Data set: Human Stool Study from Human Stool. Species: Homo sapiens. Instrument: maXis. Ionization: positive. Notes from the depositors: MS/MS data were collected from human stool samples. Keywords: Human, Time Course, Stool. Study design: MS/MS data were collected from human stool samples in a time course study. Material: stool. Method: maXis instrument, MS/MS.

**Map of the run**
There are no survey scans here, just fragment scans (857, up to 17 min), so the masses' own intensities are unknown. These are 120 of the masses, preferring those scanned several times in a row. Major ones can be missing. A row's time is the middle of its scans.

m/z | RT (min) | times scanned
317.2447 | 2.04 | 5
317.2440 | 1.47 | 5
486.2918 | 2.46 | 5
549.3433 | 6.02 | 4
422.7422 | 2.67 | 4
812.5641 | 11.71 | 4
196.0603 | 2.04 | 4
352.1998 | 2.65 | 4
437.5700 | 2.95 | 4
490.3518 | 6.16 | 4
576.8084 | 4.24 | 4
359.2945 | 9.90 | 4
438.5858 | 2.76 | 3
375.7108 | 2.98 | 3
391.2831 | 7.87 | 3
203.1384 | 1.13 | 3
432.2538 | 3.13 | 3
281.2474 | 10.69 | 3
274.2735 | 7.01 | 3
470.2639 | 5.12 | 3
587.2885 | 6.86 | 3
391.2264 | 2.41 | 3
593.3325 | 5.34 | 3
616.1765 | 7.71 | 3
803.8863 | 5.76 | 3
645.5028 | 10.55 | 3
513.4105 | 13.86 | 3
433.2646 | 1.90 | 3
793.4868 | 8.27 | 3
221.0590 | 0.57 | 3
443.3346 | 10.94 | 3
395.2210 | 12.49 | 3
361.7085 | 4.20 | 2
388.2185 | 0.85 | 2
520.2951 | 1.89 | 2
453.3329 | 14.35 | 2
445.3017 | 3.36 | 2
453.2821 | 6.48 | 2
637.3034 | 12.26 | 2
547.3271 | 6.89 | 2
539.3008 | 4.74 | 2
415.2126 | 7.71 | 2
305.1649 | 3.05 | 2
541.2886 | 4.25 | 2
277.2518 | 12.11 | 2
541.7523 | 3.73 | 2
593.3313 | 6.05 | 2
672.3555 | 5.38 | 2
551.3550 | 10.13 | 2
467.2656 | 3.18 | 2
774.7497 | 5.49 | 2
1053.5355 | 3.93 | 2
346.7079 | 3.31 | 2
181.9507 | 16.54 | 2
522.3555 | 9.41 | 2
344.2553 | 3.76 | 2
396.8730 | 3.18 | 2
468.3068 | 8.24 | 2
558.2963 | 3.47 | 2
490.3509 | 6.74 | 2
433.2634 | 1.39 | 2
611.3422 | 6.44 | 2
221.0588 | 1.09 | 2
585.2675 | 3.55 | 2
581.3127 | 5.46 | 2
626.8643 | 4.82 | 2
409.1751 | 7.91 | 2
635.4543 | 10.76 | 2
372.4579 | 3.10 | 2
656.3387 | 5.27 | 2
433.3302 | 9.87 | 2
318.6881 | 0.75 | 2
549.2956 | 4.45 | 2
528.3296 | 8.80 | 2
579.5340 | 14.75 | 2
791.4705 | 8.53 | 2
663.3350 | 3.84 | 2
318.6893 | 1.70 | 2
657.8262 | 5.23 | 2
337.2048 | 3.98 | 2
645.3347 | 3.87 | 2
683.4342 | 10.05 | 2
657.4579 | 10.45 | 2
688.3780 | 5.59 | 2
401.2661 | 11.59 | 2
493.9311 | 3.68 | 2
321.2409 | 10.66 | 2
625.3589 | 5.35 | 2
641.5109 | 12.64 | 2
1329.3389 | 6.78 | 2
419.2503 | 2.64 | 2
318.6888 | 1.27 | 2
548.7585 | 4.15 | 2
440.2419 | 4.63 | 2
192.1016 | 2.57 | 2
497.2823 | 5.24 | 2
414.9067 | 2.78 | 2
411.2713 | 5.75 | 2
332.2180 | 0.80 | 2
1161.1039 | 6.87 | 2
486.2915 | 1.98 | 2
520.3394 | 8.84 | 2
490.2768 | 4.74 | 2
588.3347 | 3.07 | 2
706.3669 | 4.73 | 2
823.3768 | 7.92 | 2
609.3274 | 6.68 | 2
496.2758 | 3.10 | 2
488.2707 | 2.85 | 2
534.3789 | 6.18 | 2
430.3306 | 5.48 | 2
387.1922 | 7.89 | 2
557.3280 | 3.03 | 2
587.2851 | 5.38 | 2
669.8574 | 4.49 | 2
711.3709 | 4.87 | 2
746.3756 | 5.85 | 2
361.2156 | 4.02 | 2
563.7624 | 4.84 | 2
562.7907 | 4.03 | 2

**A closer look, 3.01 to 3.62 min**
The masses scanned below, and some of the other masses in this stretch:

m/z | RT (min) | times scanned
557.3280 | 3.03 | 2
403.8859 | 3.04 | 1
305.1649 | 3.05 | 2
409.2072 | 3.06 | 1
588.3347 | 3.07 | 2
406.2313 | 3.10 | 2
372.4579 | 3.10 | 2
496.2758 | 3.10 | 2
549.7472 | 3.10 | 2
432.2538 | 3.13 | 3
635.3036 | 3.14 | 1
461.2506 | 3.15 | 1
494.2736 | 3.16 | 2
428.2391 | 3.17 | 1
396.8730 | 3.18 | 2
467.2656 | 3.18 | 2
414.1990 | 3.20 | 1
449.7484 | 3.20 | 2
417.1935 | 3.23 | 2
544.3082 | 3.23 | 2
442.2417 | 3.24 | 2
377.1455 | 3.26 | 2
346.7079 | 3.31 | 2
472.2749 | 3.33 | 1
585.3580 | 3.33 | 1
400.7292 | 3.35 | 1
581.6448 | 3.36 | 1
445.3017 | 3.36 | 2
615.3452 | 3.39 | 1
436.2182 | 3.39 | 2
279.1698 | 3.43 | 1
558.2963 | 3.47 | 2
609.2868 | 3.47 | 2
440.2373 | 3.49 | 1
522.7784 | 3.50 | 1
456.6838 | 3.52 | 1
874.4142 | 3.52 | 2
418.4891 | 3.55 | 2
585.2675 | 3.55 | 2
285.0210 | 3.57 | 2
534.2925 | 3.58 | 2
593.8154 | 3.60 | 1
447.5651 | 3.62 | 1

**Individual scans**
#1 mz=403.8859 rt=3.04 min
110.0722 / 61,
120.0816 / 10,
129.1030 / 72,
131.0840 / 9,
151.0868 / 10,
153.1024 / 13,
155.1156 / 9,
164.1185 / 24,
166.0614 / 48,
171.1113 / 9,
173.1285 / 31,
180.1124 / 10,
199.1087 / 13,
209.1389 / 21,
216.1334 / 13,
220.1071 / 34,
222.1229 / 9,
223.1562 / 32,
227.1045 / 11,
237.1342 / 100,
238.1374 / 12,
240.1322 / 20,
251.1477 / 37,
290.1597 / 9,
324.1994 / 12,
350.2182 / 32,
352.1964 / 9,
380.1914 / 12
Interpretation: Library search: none. No formula scored well.

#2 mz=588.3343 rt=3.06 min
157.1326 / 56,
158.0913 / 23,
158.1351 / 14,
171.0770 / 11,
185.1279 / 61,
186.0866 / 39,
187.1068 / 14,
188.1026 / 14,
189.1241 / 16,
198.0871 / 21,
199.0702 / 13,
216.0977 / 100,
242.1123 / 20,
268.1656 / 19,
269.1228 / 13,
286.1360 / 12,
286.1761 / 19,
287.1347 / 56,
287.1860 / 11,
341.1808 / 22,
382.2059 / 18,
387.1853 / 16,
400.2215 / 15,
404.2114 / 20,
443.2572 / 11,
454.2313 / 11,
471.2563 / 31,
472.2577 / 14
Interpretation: Ion C25H46N7O9+, likely [M+H]+ of C25H45N7O9; structure open.
Assigned peaks:
  157.1326 C8H17N2O+
  171.0770 C7H11N2O3+
  185.1279 C9H17N2O2+
  186.0866 C7H12N3O3+
  187.1068 C8H15N2O3+
  188.1026 C7H14N3O3+
  189.1241 C8H17N2O3+
  198.0871 C8H12N3O3+
  268.1656 C13H22N3O3+

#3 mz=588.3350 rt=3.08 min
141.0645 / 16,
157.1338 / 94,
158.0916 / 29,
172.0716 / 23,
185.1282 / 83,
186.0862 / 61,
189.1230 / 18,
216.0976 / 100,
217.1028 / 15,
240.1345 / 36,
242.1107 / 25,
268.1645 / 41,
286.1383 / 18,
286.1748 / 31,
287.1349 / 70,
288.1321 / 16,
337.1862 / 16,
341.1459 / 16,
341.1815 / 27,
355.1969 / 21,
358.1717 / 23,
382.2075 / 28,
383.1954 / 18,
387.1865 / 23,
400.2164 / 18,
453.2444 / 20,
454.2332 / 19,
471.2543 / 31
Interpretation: Ion C25H46N7O9+, likely [M+H]+ of C25H45N7O9; structure open.
Assigned peaks:
  157.1338 C8H17N2O+
  158.0916 C6H12N3O2+
  172.0716 C6H10N3O3+
  185.1282 C9H17N2O2+
  189.1230 C8H17N2O3+
  240.1345 C11H18N3O3+
  242.1107 C5H16N5O6+
  454.2332 C20H32N5O7+

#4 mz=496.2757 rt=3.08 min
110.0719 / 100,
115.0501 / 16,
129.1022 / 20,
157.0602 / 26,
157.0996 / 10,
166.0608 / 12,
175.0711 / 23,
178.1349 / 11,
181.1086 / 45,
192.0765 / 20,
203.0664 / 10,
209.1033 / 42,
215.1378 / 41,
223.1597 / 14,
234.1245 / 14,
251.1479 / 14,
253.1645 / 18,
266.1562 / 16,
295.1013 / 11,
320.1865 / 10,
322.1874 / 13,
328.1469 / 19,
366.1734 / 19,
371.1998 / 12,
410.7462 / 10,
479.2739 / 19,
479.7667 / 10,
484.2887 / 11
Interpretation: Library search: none. No formula scored well.

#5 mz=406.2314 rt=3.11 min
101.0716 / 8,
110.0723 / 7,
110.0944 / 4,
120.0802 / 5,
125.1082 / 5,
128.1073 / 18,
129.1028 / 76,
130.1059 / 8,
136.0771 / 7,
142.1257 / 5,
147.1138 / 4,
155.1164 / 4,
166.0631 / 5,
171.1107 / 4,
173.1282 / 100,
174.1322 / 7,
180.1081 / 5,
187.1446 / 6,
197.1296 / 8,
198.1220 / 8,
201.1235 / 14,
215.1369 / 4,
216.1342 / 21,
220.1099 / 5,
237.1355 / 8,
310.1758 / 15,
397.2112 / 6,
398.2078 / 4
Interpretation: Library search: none. No formula scored well. By mass alone: 125.1082 C7H13N2+, 101.0716 C4H9N2O+.

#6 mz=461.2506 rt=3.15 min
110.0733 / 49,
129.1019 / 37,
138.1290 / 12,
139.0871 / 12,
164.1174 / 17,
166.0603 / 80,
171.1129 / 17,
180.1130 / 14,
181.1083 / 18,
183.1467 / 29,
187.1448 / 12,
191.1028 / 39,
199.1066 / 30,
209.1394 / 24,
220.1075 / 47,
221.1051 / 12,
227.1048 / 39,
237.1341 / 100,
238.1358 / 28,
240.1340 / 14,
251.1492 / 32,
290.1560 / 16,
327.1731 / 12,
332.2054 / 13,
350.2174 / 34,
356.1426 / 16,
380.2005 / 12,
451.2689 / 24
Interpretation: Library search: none. No formula scored well. Precursor loses C5H7NO3 to 332.2054. By mass alone: 138.1290 C9H16N+.

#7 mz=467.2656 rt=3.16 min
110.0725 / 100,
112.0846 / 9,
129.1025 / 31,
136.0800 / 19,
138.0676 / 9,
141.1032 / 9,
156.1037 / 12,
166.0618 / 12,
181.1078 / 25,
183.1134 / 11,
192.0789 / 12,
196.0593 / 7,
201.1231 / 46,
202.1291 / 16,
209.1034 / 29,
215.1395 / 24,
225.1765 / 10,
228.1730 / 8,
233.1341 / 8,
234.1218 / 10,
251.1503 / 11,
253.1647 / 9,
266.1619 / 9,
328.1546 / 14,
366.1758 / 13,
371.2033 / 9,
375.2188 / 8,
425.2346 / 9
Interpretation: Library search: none. Ranked ion formulas (unconfirmed): C26H35N4O4+ 0.11. By mass alone: 156.1037 C8H14NO2+.

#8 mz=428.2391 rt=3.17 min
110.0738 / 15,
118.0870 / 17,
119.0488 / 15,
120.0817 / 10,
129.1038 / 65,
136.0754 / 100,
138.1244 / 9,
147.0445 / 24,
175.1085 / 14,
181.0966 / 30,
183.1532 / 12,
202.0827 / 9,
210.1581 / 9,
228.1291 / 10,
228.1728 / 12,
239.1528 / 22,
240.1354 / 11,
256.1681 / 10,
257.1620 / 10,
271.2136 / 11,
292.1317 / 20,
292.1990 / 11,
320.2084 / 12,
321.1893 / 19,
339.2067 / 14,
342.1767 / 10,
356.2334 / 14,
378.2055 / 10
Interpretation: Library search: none. Ranked ion formulas (unconfirmed): C20H34N3O7+ 0.09. By mass alone: 118.0870 C5H12NO2+.

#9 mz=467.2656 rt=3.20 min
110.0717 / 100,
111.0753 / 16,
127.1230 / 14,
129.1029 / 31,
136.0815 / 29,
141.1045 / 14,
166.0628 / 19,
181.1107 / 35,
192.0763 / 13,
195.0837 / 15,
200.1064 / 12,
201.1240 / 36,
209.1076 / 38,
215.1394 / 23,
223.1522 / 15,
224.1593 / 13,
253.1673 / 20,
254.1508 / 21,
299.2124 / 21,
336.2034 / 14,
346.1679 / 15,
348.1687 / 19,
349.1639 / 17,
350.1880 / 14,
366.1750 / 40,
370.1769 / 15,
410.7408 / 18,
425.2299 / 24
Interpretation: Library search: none. No formula scored well. By mass alone: 127.1230 C7H15N2+.

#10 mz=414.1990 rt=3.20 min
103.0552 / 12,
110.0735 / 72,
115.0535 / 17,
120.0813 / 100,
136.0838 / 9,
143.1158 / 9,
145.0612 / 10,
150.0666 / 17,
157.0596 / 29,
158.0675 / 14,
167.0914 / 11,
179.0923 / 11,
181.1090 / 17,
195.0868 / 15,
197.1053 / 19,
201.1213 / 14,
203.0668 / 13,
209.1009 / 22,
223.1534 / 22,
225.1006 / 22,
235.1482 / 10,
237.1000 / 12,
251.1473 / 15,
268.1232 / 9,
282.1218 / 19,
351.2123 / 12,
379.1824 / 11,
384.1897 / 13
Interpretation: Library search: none. No formula scored well. Precursor loses CH2O to 384.1897.

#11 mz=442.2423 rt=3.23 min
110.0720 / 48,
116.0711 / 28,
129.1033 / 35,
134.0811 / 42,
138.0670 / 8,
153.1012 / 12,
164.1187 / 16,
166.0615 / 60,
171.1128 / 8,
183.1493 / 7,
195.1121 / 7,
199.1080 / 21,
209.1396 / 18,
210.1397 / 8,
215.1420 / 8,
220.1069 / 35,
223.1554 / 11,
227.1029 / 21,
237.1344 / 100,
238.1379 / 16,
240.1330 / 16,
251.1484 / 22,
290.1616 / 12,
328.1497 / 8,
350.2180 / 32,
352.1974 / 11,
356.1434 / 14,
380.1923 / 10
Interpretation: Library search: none. No formula scored well. By mass alone: 116.0711 C5H10NO2+.

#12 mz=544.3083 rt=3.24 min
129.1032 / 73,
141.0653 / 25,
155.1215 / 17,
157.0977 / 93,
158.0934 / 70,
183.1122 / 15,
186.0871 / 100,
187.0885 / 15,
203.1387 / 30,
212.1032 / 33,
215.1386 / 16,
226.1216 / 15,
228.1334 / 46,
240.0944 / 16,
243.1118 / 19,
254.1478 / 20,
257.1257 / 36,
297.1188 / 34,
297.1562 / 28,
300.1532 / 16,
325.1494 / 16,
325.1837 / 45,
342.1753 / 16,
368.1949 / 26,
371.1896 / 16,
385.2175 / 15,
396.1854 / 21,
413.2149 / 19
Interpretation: Formula only (level 4): C23H41N7O8, [M+H]+.
Assigned peaks:
  141.0653 C6H9N2O2+
  157.0977 C7H13N2O2+
  158.0934 C6H12N3O2+
  183.1122 C9H15N2O2+
  186.0871 C7H12N3O3+
  203.1387 C9H19N2O3+
  212.1032 C9H14N3O3+
  215.1386 C10H19N2O3+
  226.1216 C15H16NO+
  228.1334 C10H18N3O3+
  240.0944 C5H14N5O6+
  385.2175 C16H29N6O5+

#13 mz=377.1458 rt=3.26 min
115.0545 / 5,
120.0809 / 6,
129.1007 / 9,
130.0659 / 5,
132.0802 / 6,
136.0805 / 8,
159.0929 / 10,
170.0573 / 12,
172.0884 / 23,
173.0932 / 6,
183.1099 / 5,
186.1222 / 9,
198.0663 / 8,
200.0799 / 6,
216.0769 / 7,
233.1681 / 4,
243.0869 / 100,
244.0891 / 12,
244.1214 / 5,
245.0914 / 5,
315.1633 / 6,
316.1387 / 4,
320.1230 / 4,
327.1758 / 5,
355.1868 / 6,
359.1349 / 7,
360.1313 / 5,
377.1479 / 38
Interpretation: [M+H]+ of C17H20N4O6, probably Riboflavin, Cc1cc2nc3c(=O)[nH]c(=O)nc-3n(CC(O)C(O)C(O)CO)c2cc1C. Class: Pteridines and derivatives.
Assigned peaks:
  115.0545 C9H7+
  120.0809 C8H10N+
  130.0659 C9H8N+
  132.0802 C9H10N+
  159.0929 C10H11N2+
  170.0573 C6H8N3O3+
  186.1222 C8H16N3O2+
  198.0663 C11H8N3O+
  216.0769 C11H10N3O2+
  359.1349 C17H19N4O5+
  377.1479 C17H21N4O6+ precursor
Candidates for C17H20N4O6 [M+H]+, with the chance of each:
  Riboflavin, Cc1cc2nc3c(=O)[nH]c(=O)nc-3n(CC(O)C(O)C(O)CO)c2cc1C, p=0.76
  Cc1cc2nc(-c3nnco3)c(=O)n(CC(O)C(O)C(O)CO)c2cc1C, p=0.07
  Cc1cc2nc3[nH]c(=O)n(CC(O)C(O)C(O)CO)c(=O)c3nc2cc1C, p=0.05
  Cc1cccc2c1nc1c(=O)n(C)c(=O)nc-1n2CC(O)C(O)C(O)CO, p=0.04
  not listed, p=0.08

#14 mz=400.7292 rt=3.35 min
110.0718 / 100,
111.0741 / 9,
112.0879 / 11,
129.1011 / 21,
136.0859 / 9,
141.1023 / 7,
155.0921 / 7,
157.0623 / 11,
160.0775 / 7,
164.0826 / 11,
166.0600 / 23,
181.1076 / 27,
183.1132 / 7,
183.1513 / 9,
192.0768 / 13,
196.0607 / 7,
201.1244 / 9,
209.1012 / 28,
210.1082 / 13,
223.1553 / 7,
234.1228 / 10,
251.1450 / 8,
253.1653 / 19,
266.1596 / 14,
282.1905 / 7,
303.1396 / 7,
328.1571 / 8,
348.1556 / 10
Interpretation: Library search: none. No formula scored well.

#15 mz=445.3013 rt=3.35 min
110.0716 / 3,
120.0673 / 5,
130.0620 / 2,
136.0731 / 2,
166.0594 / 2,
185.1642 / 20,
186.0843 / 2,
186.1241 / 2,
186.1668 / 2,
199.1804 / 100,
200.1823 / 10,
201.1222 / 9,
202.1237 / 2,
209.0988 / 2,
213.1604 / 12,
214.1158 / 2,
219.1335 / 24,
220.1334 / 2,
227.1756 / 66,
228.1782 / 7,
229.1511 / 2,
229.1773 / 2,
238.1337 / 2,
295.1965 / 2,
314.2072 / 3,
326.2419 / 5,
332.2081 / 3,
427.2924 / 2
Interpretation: Ion C21H41N4O6+, likely [M+H]+ of C21H40N4O6; structure open.
Assigned peaks:
  120.0673 C4H10NO3+
  185.1642 C10H21N2O+
  199.1804 C11H23N2O+
  201.1222 C9H17N2O3+
  213.1604 C11H21N2O2+
  219.1335 C9H19N2O4+
  227.1756 C12H23N2O2+
  326.2419 C17H32N3O3+

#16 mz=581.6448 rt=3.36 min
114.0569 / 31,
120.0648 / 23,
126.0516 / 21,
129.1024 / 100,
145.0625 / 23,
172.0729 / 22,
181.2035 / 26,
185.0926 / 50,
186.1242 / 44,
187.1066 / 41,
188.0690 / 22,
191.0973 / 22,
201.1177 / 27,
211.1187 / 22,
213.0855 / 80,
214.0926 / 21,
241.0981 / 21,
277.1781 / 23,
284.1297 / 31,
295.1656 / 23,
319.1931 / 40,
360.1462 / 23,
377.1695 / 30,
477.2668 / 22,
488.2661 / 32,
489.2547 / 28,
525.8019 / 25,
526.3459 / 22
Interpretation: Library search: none. No formula scored well. By mass alone: 120.0648 C4H10NO3+, 114.0569 C5H8NO2+.

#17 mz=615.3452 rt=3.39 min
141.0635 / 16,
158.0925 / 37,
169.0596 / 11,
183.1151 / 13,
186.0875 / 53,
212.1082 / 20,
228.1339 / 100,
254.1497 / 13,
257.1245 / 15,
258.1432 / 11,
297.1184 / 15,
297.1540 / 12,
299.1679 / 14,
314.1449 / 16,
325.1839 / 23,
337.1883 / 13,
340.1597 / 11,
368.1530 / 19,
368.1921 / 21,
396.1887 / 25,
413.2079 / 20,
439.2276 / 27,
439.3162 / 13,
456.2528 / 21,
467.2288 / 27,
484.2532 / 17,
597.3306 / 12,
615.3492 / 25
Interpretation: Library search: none. Ranked ion formulas (unconfirmed): C30H51N2O11+ 0.12. Precursor loses H2O to 597.3306, C6H8O6 to 439.3162.

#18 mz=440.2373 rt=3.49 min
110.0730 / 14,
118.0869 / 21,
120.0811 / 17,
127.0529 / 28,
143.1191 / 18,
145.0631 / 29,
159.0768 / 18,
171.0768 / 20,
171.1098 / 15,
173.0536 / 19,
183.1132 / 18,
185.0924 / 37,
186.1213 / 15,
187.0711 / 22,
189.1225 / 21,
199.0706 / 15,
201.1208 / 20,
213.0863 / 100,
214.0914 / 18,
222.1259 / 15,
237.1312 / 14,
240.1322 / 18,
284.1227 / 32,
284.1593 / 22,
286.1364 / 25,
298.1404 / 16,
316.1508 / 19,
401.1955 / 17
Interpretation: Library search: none. No formula scored well. By mass alone: 118.0869 C5H12NO2+.

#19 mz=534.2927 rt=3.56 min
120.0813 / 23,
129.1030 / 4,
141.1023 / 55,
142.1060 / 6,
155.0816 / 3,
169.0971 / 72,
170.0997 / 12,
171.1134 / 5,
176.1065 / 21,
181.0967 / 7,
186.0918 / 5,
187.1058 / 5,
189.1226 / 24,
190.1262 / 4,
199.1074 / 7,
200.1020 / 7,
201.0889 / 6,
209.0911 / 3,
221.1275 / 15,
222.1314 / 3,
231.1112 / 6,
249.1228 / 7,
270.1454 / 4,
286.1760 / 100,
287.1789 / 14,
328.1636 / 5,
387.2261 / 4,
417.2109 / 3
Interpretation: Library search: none. Ranked ion formulas (unconfirmed): C31H40N3O5+ 0.11.

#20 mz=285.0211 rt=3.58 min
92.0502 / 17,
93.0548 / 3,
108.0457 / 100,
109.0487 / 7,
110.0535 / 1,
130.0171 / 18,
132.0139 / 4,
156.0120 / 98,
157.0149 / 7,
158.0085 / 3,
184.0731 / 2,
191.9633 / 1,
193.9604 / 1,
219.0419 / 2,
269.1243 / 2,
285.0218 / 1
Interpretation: [M+H]+ of C10H9ClN4O2S, probably Sulfachloropyridazine, Nc1ccc(S(=O)(=O)Nc2ccc(Cl)nn2)cc1. Class: Benzene and substituted derivatives.
Assigned peaks:
  92.0502 C6H6N+ (piece *c1ccc(N)cc1)
  108.0457 C6H6NO+
  130.0171 C4H5ClN3+ (piece *Nc1ccc(Cl)nn1)
  156.0120 C6H6NO2S+ (piece *S(=O)(=O)c1ccc(N)cc1)
  285.0218 C10H10ClN4O2S+ precursor
Candidates for C10H9ClN4O2S [M+H]+, with the chance of each:
  Sulfachloropyridazine, Nc1ccc(S(=O)(=O)Nc2ccc(Cl)nn2)cc1, p=0.84
  Sulfaclozine, Nc1ccc(S(=O)(=O)Nc2cncc(Cl)n2)cc1, p=0.06
  not listed, p=0.10

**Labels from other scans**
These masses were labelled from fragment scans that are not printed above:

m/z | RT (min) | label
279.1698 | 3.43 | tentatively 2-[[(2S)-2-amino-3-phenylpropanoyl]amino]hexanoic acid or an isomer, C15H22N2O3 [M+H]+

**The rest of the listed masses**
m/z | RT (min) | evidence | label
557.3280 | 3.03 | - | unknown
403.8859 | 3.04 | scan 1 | unknown
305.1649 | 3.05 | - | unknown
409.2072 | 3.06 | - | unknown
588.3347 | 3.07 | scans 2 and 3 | probably C25H45N7O9 [M+H]+
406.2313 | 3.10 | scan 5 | unknown
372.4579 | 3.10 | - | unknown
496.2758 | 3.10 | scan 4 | unknown
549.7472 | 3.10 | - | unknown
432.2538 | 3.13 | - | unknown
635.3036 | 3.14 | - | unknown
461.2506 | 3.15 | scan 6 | unknown
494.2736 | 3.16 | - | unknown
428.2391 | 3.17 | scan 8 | unknown
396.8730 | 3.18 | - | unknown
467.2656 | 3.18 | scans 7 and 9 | unknown
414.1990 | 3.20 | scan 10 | unknown
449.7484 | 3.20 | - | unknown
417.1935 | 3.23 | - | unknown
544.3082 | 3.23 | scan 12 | probably C23H41N7O8 [M+H]+
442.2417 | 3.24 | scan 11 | unknown
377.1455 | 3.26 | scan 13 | likely Riboflavin, C17H20N4O6 [M+H]+
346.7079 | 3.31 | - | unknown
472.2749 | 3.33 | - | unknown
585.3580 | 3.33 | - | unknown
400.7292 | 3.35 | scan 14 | unknown
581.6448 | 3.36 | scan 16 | unknown
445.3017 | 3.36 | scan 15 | probably C21H40N4O6 [M+H]+
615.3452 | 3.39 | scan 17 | unknown
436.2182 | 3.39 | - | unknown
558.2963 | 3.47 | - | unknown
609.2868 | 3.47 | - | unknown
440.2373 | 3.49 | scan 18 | unknown
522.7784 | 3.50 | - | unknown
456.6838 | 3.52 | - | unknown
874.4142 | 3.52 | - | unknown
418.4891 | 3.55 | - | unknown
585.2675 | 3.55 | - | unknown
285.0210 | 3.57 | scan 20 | likely Sulfachloropyridazine, C10H9ClN4O2S [M+H]+, often an added standard
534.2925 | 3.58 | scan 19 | unknown
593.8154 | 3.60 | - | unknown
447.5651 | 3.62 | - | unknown